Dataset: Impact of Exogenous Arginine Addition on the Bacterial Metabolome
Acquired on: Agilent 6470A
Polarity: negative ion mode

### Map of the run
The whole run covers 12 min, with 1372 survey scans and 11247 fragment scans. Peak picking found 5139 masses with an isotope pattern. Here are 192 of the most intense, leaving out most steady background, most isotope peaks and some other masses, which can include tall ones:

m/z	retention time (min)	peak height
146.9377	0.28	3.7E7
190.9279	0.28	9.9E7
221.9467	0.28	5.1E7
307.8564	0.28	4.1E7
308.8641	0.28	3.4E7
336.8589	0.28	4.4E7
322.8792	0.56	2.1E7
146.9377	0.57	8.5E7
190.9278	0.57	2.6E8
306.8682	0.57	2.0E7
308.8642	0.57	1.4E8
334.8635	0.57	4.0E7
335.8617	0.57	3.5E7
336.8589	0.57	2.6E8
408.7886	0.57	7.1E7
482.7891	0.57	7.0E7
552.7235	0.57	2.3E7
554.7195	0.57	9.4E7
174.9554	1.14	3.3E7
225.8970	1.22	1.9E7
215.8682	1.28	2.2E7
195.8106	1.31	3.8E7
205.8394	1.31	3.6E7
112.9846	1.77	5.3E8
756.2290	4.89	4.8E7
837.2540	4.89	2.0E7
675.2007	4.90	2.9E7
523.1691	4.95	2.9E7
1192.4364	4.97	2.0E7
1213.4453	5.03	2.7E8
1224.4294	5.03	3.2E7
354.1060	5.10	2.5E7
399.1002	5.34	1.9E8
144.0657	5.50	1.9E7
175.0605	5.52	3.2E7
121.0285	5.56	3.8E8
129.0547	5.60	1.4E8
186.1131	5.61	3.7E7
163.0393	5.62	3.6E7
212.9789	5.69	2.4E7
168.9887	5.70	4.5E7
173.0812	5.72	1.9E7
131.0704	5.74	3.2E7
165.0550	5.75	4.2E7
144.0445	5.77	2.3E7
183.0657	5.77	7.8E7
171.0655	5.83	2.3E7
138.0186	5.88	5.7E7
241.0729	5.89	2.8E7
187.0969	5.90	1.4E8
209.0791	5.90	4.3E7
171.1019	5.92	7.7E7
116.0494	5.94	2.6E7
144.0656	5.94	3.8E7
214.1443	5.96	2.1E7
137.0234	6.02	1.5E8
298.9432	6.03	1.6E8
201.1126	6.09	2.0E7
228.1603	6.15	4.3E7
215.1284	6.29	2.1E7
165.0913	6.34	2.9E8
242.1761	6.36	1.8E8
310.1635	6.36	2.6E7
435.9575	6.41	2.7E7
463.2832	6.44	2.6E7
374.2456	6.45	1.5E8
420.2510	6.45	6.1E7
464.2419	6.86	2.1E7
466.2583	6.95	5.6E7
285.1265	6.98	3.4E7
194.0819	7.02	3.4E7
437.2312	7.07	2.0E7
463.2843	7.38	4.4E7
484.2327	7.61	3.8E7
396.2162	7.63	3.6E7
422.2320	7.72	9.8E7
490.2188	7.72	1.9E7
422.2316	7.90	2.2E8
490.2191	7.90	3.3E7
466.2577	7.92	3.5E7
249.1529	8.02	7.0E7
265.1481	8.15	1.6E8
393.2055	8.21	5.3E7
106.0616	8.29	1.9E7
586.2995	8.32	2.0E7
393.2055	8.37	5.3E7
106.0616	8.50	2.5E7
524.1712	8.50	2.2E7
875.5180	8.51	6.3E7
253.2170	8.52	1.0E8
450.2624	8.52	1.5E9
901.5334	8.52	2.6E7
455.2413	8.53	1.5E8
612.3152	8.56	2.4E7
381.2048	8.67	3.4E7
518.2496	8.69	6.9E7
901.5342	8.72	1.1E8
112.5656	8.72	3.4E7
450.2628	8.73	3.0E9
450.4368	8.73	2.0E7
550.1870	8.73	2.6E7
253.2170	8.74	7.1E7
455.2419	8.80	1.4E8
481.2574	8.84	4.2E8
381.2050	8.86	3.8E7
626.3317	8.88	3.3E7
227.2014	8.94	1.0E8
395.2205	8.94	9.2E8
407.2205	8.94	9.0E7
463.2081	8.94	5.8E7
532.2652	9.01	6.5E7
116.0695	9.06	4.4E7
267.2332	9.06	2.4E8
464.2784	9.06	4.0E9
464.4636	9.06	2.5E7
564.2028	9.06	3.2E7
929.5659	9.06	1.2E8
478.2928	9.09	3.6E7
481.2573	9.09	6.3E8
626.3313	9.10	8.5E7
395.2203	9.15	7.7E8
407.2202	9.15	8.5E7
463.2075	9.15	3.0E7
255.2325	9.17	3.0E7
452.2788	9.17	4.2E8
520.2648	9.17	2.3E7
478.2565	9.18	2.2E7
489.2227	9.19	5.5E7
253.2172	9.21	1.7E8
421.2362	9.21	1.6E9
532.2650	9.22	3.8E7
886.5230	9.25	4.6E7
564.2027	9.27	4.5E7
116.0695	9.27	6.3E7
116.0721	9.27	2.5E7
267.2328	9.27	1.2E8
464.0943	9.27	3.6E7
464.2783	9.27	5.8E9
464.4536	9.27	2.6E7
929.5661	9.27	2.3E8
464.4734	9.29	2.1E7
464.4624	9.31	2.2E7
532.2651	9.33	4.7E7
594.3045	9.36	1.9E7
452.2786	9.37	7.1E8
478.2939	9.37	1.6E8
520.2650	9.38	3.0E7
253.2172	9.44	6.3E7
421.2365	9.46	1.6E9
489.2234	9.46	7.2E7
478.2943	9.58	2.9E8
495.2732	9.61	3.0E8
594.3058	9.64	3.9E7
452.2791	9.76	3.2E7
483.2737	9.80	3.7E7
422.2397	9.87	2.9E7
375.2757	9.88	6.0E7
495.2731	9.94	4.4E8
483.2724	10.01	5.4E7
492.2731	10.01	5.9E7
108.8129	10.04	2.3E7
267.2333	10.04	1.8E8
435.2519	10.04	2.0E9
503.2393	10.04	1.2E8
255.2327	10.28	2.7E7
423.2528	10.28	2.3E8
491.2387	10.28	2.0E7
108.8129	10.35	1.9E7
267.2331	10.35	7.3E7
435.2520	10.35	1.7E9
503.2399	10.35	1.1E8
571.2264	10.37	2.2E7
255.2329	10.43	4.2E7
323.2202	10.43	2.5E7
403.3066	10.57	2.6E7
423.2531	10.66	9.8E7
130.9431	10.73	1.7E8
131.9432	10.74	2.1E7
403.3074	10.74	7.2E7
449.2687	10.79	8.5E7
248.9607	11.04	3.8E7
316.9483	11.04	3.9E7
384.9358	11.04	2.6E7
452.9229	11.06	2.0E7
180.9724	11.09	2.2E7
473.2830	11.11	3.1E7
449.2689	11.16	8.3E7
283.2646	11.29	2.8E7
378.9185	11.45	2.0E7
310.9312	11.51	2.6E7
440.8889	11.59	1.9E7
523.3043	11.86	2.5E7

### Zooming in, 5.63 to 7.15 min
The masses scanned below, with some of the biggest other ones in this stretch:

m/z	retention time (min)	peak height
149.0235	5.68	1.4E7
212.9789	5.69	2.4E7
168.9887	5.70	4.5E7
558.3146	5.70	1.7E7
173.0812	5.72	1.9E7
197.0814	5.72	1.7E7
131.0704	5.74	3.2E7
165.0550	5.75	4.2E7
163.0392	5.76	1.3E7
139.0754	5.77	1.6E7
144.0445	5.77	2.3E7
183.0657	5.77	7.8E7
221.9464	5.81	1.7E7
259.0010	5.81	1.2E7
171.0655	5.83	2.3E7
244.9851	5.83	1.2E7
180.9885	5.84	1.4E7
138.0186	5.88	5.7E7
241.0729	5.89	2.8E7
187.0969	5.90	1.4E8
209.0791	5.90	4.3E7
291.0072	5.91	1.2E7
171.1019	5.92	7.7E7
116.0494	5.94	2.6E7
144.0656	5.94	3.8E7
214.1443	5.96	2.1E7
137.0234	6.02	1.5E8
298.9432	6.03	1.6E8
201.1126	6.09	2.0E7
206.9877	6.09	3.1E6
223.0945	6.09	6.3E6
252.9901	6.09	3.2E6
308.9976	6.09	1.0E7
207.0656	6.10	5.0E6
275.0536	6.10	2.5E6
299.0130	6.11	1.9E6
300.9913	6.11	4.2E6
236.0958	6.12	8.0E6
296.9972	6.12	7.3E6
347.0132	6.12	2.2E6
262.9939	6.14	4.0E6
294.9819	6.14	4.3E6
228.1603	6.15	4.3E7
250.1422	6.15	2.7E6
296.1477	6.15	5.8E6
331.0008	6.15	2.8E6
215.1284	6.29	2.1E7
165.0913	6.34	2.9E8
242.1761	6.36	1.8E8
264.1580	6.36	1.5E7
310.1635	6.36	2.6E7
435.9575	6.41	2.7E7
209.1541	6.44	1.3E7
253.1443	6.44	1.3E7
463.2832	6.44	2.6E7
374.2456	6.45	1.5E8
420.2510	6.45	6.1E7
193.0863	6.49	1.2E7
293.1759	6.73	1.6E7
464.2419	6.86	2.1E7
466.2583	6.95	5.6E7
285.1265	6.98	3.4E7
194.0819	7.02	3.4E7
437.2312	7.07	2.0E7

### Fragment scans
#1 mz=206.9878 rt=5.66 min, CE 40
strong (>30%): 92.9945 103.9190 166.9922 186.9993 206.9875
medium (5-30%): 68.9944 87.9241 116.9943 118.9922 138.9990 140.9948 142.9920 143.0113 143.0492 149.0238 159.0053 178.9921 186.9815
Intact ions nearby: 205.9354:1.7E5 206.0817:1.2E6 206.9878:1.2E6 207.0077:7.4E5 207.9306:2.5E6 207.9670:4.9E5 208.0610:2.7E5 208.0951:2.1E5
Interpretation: Best ion formula, uncertain: C5HF6O2-. This ion alone may not settle the call. The spectrum may be mixed.
Peak formulas, by exact mass: 68.9944 = CF3-; 92.9945 = C3F3-; 116.9943 = C5F3-; 118.9922 = C2F5- (loss of C3HFO2); 142.9920 = C4F5- (loss of CHFO2); 178.9921 = C4HF6O- (loss of CO); 186.9815 = C5F5O2- (loss of HF); 206.9875 = precursor

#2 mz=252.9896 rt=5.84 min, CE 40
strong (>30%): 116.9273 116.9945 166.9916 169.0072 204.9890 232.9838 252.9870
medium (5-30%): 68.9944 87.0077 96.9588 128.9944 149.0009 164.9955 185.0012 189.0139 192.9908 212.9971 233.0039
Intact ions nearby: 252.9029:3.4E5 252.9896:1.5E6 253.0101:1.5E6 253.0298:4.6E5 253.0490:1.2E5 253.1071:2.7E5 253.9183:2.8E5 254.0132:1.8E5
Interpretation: Reads as copper adduct ion (CuC9H11O3Na-). The spectrum may be mixed.

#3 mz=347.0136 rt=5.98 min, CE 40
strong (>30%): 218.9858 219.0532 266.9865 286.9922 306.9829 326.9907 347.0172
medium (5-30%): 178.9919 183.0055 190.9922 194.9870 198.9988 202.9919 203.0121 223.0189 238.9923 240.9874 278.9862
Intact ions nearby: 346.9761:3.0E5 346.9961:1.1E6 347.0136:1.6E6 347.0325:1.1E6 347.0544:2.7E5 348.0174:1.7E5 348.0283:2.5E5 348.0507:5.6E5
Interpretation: Likely metal adduct ion. The spectrum may be mixed.

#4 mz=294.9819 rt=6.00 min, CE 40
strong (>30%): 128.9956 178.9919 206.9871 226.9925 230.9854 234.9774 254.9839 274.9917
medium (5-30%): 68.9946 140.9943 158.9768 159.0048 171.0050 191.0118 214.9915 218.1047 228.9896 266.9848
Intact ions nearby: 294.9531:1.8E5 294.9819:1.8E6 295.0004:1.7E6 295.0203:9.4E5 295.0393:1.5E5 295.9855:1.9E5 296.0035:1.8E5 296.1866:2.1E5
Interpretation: Best ion formula, uncertain: C6H3F7NaO4-. This ion alone may not settle the call. The spectrum may be mixed.

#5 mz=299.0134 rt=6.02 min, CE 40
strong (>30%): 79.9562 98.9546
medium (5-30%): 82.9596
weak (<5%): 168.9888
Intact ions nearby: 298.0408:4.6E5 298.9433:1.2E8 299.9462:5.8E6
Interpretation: Likely inorganic or metal-containing ion. The spectrum may be mixed.

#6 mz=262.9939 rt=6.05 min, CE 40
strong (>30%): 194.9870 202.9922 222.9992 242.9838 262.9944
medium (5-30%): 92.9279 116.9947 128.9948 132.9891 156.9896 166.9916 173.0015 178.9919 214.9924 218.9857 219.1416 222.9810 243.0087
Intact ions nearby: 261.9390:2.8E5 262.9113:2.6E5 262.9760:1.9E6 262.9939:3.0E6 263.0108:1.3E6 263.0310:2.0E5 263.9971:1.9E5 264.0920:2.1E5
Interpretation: Best ion formula, uncertain: C8H2F7O2-. A better scan would help confirm this. The spectrum may be mixed.
Peak formulas, by exact mass: 116.9947 = C5F3-; 132.9891 = C5F3O-; 166.9916 = C6F5- (loss of C2H2F2O2); 202.9922 = C6HF6O- (loss of C2HFO); 262.9944 = precursor

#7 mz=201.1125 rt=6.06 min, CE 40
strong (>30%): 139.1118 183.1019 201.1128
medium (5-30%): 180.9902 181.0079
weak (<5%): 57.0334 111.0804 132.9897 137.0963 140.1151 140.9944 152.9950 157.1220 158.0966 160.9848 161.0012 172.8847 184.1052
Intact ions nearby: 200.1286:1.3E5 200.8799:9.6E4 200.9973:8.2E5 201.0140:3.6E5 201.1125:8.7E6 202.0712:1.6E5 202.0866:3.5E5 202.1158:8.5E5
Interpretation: Best ion formula, uncertain: C10H17O4-. This spectrum alone may not be enough to confirm it.
Chance of each structure for C10H18O4 [M-H]-: 0.24 Sebacic acid, O=C(O)CCCCCCCCC(=O)O; 0.06 3,4-dimethyloctanedioic acid, CC(CCCC(=O)O)C(C)CC(=O)O; 0.70 not listed
Peak formulas, by exact mass: 57.0334 = C3H5O-; 111.0804 = C7H11O- (loss of C3H6O3); 139.1118 = C9H15O- (loss of CH2O3); 183.1019 = C10H15O3- (loss of H2O); 201.1128 = precursor

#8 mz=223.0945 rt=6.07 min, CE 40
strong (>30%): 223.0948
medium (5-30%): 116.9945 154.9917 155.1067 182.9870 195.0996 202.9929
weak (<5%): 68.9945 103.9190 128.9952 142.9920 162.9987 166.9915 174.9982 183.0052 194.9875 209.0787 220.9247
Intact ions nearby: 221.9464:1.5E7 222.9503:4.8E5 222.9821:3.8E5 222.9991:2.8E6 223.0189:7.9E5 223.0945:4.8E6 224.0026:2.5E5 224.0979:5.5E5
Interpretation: The ion is C10H16NaO4-. This ion alone may not settle the call. The spectrum may be mixed.

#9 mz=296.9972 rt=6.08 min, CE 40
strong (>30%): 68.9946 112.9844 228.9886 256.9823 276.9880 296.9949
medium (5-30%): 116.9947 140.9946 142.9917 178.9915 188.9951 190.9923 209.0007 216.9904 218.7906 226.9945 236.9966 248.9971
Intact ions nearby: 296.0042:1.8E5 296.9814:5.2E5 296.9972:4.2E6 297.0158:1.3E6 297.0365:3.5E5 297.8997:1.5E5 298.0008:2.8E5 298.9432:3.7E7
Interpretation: The ion is C8H4F3N2O7-. This ion alone may not settle the call.
Peak formulas, by exact mass: 68.9946 = CF3-; 112.9844 = C2F3O2-; 116.9947 = C5F3-; 190.9923 = C4H3N2O7-; 276.9880 = C8H3F2N2O7- (loss of HF); 296.9949 = precursor

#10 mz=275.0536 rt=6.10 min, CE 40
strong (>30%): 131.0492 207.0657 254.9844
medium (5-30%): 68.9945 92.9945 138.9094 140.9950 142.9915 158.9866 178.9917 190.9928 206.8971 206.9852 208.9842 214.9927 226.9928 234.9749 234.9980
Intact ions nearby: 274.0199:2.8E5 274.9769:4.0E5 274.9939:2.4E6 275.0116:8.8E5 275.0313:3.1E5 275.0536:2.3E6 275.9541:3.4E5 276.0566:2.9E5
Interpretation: The ion is C12H12NaO6-. This ion alone may not settle the call. The spectrum may be mixed.

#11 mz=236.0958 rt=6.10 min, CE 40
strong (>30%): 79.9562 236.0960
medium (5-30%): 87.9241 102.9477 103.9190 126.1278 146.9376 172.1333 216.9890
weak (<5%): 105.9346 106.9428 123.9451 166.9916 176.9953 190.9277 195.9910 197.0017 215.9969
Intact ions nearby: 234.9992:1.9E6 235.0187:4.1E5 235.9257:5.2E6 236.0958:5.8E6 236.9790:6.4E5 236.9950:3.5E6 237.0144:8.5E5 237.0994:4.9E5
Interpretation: Ion C9H18NO4S-, likely [M-H]- of C9H19NO4S; structure open.
Chance of each structure for C9H19NO4S [M-H]-: 0.34 (dibutylamino)-oxomethanesulfonic acid, CCCCN(CCCC)C(=O)S(=O)(=O)O; 0.66 not listed
Peak formulas, by exact mass: 126.1278 = C8H16N-; 172.1333 = C9H18NO2- (loss of O2S); 236.0960 = precursor

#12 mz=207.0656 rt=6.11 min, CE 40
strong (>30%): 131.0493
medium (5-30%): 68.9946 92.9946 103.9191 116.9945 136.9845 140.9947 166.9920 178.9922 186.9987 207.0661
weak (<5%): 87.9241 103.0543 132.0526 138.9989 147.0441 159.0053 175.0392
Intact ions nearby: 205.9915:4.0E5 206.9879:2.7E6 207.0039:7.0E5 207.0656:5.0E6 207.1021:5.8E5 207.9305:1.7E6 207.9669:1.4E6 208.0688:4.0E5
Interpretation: Ion C11H11O4-, likely [M-H]- of C11H12O4; structure open.
Peak formulas, by exact mass: 103.0543 = C8H7-; 131.0493 = C9H7O- (loss of C2H4O3); 207.0661 = precursor

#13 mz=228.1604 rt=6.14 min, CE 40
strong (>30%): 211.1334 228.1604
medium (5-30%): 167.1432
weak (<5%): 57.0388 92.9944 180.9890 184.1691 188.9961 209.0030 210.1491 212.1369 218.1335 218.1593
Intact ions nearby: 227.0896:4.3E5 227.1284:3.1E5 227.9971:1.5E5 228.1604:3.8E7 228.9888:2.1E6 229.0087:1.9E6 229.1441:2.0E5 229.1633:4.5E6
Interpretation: The ion is C12H22NO3-. Class: Fatty Acyls.
Peak formulas, by exact mass: 167.1432 = C11H19O- (loss of CH3NO2); 184.1691 = C11H22NO- (loss of CO2); 210.1491 = C12H20NO2- (loss of H2O); 211.1334 = C12H19O3- (loss of NH3); 228.1604 = precursor

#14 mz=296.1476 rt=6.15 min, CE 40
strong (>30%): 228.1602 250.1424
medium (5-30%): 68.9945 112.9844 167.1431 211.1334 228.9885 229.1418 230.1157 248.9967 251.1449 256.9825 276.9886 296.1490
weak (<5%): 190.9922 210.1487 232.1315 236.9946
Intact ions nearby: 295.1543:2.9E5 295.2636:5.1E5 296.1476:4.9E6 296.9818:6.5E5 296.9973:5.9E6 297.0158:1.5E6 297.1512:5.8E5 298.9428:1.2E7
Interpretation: The ion is C13H23NNaO5-. Class: Fatty Acyls. This ion alone may not settle the call.
Peak formulas, by exact mass: 68.9945 = CH2NaO2-; 112.9844 = C2H2NaO4-; 167.1431 = C11H19O-; 211.1334 = C12H19O3- (loss of CH4NNaO2); 228.1602 = C12H22NO3- (loss of CHNaO2); 232.1315 = C12H19NNaO2- (loss of CH2O2 + H2O); 250.1424 = C12H21NNaO3- (loss of CH2O2); 296.1490 = precursor

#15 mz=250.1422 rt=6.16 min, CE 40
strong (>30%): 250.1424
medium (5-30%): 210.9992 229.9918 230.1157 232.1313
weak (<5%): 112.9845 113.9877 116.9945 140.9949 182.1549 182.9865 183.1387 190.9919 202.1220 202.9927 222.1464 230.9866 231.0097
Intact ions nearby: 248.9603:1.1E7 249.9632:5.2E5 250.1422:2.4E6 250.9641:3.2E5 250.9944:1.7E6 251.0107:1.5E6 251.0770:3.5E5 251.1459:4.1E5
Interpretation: Comes out with scan 14, whose fragments include this mass, so it may be a piece formed before the scan. Without that clue: The ion is C12H21NNaO3-. This ion alone may not settle the call.

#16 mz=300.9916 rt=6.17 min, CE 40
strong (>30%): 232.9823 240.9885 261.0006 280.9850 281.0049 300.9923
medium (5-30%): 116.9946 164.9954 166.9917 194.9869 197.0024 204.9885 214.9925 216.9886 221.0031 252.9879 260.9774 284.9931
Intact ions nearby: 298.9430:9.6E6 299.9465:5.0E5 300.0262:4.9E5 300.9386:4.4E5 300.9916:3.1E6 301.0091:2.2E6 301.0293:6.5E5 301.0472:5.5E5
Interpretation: Losses from the precursor: HF to 280.9850. The spectrum may be mixed.

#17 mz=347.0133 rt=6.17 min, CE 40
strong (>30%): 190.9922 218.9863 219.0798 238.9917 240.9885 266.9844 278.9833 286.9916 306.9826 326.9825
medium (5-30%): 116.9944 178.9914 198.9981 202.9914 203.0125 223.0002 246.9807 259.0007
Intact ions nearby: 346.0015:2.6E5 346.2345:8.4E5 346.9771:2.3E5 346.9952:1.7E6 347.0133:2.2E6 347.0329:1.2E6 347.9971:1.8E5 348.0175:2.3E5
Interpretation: Likely metal adduct ion. A better scan would help confirm this. The spectrum may be mixed.

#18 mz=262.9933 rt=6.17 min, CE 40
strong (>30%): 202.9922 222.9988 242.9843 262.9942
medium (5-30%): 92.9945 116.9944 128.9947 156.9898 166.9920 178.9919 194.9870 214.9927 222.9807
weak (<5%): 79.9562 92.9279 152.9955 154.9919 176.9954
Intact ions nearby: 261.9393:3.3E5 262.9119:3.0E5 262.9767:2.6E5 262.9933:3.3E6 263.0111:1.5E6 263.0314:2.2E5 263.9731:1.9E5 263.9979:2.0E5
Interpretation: Best ion formula, uncertain: C11HF6O-. This ion alone may not settle the call.

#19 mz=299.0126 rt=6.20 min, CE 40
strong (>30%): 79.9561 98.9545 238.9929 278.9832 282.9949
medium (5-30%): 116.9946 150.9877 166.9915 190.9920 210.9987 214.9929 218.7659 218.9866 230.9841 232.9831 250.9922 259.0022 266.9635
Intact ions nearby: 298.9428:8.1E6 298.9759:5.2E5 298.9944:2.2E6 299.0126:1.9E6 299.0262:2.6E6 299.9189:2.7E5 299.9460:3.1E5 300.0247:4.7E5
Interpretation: Likely inorganic or metal-containing ion. A better scan would help confirm this. The spectrum may be mixed.

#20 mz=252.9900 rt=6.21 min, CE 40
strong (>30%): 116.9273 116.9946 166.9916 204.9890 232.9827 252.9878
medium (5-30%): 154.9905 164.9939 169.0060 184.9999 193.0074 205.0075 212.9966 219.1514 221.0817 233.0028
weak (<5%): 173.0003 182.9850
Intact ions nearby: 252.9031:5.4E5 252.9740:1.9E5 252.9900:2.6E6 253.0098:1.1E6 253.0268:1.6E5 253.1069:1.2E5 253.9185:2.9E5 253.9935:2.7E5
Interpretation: Reads as copper adduct ion (CuC9H11O3Na-).

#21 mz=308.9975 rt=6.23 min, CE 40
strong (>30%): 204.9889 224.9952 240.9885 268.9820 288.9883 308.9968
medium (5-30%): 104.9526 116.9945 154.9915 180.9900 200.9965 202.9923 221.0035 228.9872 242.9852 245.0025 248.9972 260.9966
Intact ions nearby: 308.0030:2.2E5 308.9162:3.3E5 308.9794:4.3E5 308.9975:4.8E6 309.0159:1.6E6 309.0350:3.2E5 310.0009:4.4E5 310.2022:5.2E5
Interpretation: Best ion formula, uncertain: C12H3F6O3-.

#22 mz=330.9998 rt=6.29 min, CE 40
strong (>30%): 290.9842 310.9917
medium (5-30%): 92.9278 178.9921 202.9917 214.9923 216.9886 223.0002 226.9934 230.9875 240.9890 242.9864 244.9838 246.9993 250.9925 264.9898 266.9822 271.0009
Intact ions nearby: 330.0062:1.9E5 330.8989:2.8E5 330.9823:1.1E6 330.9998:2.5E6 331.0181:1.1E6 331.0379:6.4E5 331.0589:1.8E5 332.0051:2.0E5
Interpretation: Likely metal adduct ion. The spectrum may be mixed.

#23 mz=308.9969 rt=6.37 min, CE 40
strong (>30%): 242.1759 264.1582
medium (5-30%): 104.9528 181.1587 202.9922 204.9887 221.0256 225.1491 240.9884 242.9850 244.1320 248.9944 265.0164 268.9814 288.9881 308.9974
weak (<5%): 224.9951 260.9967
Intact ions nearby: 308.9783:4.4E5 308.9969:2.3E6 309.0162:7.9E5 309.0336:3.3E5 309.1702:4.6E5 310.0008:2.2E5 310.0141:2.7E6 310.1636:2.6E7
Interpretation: Likely metal adduct ion.

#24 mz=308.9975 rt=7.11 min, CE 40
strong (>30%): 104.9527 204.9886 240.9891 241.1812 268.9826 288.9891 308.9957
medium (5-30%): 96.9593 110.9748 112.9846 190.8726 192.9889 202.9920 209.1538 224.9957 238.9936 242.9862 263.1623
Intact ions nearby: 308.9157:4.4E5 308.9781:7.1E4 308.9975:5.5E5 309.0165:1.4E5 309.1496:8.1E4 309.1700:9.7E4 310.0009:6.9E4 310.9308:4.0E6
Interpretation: Best ion formula, uncertain: C12H3F6O3-. Some main peaks are unassigned, so the spectrum may be mixed. The spectrum may be mixed.

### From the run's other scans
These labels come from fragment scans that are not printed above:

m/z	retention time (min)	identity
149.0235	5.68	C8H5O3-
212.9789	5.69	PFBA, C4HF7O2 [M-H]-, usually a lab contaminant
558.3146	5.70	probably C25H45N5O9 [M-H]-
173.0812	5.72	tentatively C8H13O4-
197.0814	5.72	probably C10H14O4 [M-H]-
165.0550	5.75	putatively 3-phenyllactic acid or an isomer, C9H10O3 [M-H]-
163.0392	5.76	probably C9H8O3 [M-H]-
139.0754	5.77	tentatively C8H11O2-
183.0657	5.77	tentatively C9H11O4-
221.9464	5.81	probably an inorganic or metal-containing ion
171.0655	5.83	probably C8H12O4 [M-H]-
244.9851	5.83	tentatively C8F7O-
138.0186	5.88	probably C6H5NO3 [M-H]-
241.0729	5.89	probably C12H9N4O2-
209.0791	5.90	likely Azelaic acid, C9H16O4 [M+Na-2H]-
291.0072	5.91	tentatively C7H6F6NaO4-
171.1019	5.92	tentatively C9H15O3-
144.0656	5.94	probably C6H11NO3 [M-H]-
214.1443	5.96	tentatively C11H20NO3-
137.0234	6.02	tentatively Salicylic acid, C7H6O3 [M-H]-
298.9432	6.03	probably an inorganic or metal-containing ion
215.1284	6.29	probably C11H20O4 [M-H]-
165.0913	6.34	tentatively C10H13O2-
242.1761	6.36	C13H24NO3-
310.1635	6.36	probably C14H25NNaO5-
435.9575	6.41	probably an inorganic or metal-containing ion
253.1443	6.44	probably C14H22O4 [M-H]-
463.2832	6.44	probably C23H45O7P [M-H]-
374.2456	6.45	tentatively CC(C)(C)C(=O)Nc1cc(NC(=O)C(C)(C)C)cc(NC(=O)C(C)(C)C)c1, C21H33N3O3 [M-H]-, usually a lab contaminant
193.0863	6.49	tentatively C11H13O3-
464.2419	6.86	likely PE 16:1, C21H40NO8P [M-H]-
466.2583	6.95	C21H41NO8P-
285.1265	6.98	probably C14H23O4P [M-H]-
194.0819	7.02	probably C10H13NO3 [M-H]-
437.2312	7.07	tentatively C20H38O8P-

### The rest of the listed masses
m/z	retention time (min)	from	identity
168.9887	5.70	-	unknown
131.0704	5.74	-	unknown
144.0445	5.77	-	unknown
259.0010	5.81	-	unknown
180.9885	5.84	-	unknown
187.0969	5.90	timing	probably [M-H]- of the molecule that gives 209.0791 (likely Azelaic acid)
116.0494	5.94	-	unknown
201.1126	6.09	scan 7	tentatively C10H17O4-
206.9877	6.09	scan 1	tentatively C5HF6O2- (the spectrum may be mixed)
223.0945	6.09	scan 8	probably C10H16NaO4- (the spectrum may be mixed)
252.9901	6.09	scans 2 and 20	probably a copper adduct ion
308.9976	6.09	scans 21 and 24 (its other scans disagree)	tentatively C12H3F6O3-
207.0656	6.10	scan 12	probably C11H12O4 [M-H]-
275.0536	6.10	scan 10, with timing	probably [M-H+HCOONa]- of the molecule that gives 207.0656 (C11H12O4)
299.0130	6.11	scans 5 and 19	probably an inorganic or metal-containing ion
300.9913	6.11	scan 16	unknown
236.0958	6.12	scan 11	probably C9H19NO4S [M-H]-
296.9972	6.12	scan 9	probably C8H4F3N2O7-
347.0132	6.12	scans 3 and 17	probably a metal adduct ion
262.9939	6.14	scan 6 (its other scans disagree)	tentatively C8H2F7O2- (the spectrum may be mixed)
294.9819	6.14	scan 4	tentatively C6H3F7NaO4- (the spectrum may be mixed)
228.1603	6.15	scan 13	C12H22NO3-
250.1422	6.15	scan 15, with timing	C12H21NNaO3-, probably an in-source fragment of the molecule that gives 296.1477 (C13H23NNaO5-)
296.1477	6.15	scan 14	probably C13H23NNaO5-
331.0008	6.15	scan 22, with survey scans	probably an isotope peak of 329.0033
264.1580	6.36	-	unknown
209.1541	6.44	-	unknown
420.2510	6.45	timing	probably [M+HCOO]- of the molecule that gives 374.2456 (C21H33N3O3), usually a lab contaminant
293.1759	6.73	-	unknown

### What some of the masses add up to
- At 5.90 min, 2 masses probably come from one molecule, likely Azelaic acid (C9H16O4): 209.0791 [M+Na-2H]- and 187.0969 [M-H]-.
- At 6.10 min, 2 masses probably come from one molecule, C11H12O4: 207.0656 [M-H]- and 275.0536 [M-H+HCOONa]-.
- At 6.45 min, 2 masses probably come from one molecule, tentatively CC(C)(C)C(=O)Nc1cc(NC(=O)C(C)(C)C)cc(NC(=O)C(C)(C)C)c1 (C21H33N3O3), usually a lab contaminant: 374.2456 [M-H]- and 420.2510 [M+HCOO]-.